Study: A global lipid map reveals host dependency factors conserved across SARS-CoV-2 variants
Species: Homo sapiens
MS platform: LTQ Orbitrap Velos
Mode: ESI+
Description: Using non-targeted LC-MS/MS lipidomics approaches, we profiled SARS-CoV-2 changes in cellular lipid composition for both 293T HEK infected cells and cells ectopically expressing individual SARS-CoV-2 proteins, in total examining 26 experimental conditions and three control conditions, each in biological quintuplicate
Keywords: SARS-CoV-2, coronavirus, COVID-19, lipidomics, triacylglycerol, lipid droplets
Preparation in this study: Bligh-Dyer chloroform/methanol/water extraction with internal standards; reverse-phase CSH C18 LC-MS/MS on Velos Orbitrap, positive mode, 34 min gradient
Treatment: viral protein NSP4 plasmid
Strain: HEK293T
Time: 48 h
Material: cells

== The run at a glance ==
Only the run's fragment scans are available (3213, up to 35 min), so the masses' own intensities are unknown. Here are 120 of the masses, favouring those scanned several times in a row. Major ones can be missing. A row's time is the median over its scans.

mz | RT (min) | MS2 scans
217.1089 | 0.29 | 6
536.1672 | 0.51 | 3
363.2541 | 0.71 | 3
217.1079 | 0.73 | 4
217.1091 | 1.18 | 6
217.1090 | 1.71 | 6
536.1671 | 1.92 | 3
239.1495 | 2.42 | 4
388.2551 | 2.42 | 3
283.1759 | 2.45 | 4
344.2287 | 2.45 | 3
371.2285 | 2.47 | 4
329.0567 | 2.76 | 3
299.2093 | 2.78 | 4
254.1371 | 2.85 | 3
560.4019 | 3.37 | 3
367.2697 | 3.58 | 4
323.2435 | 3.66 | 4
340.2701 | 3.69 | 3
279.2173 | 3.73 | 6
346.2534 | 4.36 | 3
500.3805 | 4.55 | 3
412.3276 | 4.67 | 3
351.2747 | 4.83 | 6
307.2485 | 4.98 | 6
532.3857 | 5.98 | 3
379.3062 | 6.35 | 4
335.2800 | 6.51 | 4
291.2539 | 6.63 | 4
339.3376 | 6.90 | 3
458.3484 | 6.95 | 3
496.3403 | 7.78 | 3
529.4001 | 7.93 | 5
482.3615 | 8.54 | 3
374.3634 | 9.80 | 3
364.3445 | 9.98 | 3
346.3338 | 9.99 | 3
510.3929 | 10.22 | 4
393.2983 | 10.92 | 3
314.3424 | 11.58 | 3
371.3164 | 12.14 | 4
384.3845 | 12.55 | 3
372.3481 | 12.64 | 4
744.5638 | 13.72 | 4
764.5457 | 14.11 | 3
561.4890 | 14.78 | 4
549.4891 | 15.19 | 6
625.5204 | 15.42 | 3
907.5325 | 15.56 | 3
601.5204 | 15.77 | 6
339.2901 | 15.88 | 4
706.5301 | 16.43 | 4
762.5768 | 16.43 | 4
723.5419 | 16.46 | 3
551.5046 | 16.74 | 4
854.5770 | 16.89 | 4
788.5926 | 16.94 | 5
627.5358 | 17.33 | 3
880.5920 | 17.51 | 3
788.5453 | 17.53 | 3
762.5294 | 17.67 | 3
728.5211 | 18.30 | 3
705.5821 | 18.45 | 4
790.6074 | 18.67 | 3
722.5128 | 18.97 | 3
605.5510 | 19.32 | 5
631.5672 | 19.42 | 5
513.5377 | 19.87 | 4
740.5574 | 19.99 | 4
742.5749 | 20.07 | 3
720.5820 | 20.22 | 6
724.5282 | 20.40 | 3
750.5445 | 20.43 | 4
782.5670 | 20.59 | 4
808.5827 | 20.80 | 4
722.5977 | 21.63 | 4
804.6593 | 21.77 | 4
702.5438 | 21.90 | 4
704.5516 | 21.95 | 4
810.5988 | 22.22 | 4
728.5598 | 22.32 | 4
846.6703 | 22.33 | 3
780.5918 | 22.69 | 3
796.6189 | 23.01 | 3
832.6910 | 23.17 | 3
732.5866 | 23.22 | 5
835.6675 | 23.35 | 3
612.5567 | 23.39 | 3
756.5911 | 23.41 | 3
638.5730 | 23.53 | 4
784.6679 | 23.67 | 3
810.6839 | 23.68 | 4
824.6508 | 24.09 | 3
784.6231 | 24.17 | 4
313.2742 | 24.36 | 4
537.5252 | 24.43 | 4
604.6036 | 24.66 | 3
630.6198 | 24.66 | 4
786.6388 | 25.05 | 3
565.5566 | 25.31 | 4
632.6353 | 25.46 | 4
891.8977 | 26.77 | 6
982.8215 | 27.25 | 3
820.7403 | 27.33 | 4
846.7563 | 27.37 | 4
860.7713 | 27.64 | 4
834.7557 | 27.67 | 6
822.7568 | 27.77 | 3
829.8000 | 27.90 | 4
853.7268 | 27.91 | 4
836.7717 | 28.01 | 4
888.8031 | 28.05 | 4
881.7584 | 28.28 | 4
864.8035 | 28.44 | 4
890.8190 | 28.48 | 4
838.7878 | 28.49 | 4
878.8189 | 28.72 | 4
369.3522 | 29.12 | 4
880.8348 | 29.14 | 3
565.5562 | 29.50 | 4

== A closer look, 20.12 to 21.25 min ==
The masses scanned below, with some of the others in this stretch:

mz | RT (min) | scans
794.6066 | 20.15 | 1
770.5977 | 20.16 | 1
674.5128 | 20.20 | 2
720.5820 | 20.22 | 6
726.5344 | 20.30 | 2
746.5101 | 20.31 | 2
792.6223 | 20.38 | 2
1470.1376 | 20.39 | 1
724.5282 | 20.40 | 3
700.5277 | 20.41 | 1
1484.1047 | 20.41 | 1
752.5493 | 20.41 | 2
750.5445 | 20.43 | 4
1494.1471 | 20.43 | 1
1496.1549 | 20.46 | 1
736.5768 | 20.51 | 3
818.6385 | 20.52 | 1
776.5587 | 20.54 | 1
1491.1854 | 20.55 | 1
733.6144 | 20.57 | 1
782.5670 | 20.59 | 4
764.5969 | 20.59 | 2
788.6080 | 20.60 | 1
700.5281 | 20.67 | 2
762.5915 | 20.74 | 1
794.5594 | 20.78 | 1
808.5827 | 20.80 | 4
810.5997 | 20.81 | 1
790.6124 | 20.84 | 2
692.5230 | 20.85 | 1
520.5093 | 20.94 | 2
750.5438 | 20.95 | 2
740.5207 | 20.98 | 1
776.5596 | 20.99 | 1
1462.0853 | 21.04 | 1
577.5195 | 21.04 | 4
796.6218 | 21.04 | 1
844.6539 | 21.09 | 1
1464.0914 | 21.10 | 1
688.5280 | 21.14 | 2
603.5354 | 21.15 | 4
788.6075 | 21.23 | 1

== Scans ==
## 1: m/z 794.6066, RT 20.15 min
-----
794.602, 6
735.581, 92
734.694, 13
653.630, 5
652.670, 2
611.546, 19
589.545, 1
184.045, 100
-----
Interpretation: Best ion formula, uncertain: C46H85NO7P+. This scan alone may not settle the call.

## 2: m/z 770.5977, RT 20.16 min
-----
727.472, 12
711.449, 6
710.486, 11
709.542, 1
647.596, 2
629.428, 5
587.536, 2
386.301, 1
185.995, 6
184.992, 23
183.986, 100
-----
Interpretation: Best ion formula, uncertain: C44H83NO7P+. The selected precursor is its M+2 isotope peak.

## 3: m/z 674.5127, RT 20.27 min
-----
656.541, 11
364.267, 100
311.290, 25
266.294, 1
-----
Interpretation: Best ion formula, uncertain: C37H73NO7P+. This scan alone may not settle the call.

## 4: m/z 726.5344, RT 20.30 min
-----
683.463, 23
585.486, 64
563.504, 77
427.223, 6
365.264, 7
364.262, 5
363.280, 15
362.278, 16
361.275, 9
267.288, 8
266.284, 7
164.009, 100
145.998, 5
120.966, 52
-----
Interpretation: Best ion formula, uncertain: C41H75NO7P+. The selected precursor is its M+2 isotope peak.

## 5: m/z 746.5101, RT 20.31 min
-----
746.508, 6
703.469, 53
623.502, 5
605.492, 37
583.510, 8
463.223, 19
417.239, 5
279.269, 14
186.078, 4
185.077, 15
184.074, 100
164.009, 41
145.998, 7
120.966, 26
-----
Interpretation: Best ion formula, uncertain: C41H74NNaO7P+. Estimated probability 0.72. Likely class: Glycerophospholipids.
Assigned peaks: m/z 145.998 C2H6NNaO3P+; m/z 164.009 C2H8NNaO4P+; m/z 279.269 C19H35O+; m/z 417.239 C19H39NaO6P+; m/z 463.223 C23H37NaO6P+; m/z 583.510 C39H67O3+; m/z 605.492 C39H66NaO3+; m/z 703.469 C39H69NaO7P+ (loss of C2H5N); m/z 746.508 C41H74NNaO7P+ precursor

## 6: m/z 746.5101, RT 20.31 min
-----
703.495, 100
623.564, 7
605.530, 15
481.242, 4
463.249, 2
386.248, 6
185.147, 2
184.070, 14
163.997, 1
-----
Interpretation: Best ion formula, uncertain: C41H74NNaO7P+. This scan alone may not settle the call.

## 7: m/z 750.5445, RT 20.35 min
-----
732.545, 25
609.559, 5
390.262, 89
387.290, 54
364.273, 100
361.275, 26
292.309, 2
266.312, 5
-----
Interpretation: Best ion formula, uncertain: C43H77NO7P+. This scan alone may not settle the call.

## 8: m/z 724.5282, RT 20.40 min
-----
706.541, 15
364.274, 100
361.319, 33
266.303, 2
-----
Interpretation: Likely the lipid PE 36:3 (C41H76NO8P, [M+H-H2O]+). Estimated probability 0.73.

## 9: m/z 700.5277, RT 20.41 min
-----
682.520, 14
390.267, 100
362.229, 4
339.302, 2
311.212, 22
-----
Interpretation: Best ion formula, uncertain: C39H75NO7P+. This scan alone may not settle the call. Some main peaks are unassigned, so the spectrum may be mixed.

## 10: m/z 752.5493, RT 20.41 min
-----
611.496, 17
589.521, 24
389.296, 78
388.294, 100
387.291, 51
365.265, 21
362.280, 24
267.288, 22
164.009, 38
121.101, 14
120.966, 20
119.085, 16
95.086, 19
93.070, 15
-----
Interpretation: By mass alone: 121.101 C9H13+, 119.085 C9H11+, 95.086 C7H11+, 93.070 C7H9+.

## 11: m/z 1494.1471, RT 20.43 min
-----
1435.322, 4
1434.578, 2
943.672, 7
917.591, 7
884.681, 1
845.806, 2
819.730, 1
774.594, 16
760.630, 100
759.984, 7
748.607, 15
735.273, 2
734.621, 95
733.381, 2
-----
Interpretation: Best ion formula, uncertain: C80H164N2NaO16P2+. This ion alone may not settle the call. Some main peaks are unassigned, so the spectrum may be mixed.

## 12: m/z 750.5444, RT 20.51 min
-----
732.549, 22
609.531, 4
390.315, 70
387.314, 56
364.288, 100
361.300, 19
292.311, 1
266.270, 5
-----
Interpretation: Best ion formula, uncertain: C43H77NO7P+. This scan alone may not settle the call.

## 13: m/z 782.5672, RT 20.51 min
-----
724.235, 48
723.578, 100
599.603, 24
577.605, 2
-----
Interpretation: Best ion formula, uncertain: C42H82NNaO8P+. This scan alone may not settle the call.

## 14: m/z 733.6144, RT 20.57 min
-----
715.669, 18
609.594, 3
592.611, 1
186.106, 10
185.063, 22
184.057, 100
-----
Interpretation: Best ion formula, uncertain: C41H84N2O6P+. The selected precursor is its M+2 isotope peak.

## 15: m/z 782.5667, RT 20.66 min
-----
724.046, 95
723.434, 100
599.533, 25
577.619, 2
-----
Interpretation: The ion is C42H82NNaO8P+. This scan alone may not settle the call. Some main peaks are unassigned, so the spectrum may be mixed.

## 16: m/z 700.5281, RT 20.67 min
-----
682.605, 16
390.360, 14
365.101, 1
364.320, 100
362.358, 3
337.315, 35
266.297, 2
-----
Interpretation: Best ion formula, uncertain: C39H75NO7P+. This scan alone may not settle the call.

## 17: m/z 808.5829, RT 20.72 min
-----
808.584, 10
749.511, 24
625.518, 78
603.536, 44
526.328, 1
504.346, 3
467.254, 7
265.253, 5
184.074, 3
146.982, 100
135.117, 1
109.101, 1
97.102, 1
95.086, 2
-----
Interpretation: The ion is C44H84NNaO8P+. Estimated probability 0.95.
Assigned peaks: m/z 146.982 C2H5NaO4P+; m/z 265.253 C18H33O+; m/z 467.254 C23H41NaO6P+; m/z 603.536 C39H71O4+; m/z 749.511 C41H75NaO8P+ (loss of C3H9N); m/z 808.584 C44H84NNaO8P+ precursor

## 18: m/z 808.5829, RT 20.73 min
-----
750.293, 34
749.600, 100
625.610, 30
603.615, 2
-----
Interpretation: The ion is C44H84NNaO8P+. This scan alone may not settle the call.

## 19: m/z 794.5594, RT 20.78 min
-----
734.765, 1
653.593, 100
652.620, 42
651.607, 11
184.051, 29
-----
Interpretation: Best ion formula, uncertain: C45H79NO8P+. The selected precursor is its M+2 isotope peak.

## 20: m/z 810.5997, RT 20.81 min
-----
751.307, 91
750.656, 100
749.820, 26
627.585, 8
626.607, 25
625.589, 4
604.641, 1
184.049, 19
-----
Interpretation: Best ion formula, uncertain: C46H85NO8P+. This scan alone may not settle the call. Some main peaks are unassigned, so the spectrum may be mixed.

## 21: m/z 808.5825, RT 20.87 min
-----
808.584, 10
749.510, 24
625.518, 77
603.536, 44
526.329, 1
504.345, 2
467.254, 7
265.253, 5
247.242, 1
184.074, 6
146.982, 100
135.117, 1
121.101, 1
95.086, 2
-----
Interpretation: The ion is C44H84NNaO8P+. Estimated probability 0.95.
Assigned peaks: m/z 146.982 C2H5NaO4P+; m/z 265.253 C18H33O+; m/z 467.254 C23H41NaO6P+; m/z 749.510 C41H75NaO8P+ (loss of C3H9N); m/z 808.584 C44H84NNaO8P+ precursor

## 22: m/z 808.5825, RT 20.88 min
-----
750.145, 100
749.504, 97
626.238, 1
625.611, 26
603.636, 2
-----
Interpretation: The ion is C44H84NNaO8P+. This scan alone may not settle the call.

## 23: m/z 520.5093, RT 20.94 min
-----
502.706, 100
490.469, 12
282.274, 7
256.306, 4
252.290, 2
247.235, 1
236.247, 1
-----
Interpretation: Best ion formula, uncertain: C34H66NO2+. Some main peaks are unassigned, so the spectrum may be mixed.

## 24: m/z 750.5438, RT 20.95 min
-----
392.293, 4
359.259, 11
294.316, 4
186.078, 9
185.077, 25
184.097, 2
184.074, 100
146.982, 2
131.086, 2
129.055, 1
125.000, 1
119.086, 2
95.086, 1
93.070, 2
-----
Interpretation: Best ion formula, uncertain: C43H77NO7P+. Estimated probability 0.82.
Assigned peaks: m/z 184.074 C5H15NO4P+; m/z 294.316 C20H40N+; m/z 359.259 C23H35O3+

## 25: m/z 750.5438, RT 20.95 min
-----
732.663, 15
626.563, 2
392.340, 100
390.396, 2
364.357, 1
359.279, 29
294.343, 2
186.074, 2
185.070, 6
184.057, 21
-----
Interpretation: Best ion formula, uncertain: C43H77NO7P+. This scan alone may not settle the call.

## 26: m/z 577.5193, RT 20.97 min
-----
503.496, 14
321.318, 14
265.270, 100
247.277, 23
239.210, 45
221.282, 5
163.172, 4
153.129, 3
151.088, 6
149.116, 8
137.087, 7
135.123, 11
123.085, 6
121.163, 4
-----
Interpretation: The ion is C37H69O4+. This scan alone may not settle the call. Some main peaks are unassigned, so the spectrum may be mixed.

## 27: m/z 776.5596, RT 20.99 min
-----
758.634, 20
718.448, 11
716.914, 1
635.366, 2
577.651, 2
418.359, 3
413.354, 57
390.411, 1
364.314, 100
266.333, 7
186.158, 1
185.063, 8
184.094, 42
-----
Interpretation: Likely the lipid PE 40:5 (C45H80NO8P, [M+H-H2O]+). This scan alone may not settle the call. Estimated probability 0.71.

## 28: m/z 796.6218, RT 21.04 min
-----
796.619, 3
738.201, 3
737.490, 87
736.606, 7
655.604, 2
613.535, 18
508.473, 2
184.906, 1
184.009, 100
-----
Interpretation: A weak lead: PC 38:2, C46H88NO8P, [M+H-H2O]+. Estimated probability 0.68.

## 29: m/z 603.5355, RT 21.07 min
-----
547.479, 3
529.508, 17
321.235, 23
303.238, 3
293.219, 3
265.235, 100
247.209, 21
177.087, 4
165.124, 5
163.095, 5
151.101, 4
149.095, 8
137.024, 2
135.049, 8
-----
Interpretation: Best ion formula, uncertain: C39H71O4+. Some main peaks are unassigned, so the spectrum may be mixed.

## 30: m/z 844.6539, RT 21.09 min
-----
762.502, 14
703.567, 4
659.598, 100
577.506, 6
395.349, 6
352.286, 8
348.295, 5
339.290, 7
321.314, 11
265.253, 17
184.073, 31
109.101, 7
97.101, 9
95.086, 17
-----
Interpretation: By mass alone: 97.101 C7H13+, 95.086 C7H11+.

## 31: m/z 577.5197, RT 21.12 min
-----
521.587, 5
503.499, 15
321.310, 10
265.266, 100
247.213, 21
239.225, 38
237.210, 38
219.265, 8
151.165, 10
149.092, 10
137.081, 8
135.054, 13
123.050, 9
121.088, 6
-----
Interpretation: The ion is C37H69O4+. This scan alone may not settle the call. Some main peaks are unassigned, so the spectrum may be mixed.

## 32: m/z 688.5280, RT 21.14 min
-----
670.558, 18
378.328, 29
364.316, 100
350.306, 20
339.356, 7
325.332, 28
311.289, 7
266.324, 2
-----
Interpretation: The ion is C38H75NO7P+. This scan alone may not settle the call.

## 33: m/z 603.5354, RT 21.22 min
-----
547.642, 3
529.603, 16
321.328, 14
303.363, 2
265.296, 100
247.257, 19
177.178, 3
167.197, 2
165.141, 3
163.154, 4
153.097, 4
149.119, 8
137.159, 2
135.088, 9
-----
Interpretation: The ion is C39H71O4+. This scan alone may not settle the call. Some main peaks are unassigned, so the spectrum may be mixed.

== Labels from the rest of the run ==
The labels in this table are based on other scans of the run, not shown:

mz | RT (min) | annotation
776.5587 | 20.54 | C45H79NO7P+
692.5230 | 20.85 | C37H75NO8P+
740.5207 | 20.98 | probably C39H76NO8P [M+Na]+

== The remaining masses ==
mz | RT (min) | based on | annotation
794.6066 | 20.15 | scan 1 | tentatively C46H85NO7P+
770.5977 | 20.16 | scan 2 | perhaps an isotope peak of C44H83NO7P+
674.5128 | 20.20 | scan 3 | tentatively C37H73NO7P+
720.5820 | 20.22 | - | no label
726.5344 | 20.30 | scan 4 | perhaps an isotope peak of C41H75NO7P+
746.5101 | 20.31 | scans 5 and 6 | tentatively C41H74NNaO7P+
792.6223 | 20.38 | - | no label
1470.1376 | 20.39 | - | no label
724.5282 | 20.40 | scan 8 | likely PE 36:3, C41H76NO8P [M+H-H2O]+
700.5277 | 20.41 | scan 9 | tentatively C39H75NO7P+ (the spectrum may be mixed)
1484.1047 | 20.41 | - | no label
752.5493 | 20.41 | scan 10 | no label
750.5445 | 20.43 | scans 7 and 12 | tentatively C43H77NO7P+
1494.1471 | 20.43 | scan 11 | tentatively C80H164N2NaO16P2+ (the spectrum may be mixed)
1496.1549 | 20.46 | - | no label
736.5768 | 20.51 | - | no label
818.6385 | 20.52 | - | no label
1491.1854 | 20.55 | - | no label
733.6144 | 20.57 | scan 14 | perhaps an isotope peak of C41H84N2O6P+
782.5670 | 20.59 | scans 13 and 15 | tentatively C42H82NNaO8P+
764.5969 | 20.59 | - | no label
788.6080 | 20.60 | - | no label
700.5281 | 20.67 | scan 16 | tentatively C39H75NO7P+
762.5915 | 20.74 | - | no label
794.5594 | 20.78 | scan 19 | perhaps an isotope peak of C45H79NO8P+
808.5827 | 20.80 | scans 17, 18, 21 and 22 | C44H84NNaO8P+
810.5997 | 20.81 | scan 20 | tentatively C46H85NO8P+ (the spectrum may be mixed)
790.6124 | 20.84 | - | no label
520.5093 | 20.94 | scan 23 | tentatively C34H66NO2+ (the spectrum may be mixed)
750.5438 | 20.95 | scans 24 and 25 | tentatively C43H77NO7P+
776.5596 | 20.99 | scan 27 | likely PE 40:5, C45H80NO8P [M+H-H2O]+
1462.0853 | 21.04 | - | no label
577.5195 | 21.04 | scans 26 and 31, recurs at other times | probably C37H69O4+ (the spectrum may be mixed) (perhaps background, or a peak's tail)
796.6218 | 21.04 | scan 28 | tentatively PC 38:2, C46H88NO8P [M+H-H2O]+
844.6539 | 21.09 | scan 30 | no label
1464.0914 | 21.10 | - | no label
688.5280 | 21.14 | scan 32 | probably C38H75NO7P+
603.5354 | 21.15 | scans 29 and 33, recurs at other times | tentatively C39H71O4+ (the spectrum may be mixed) (perhaps background, or a peak's tail)
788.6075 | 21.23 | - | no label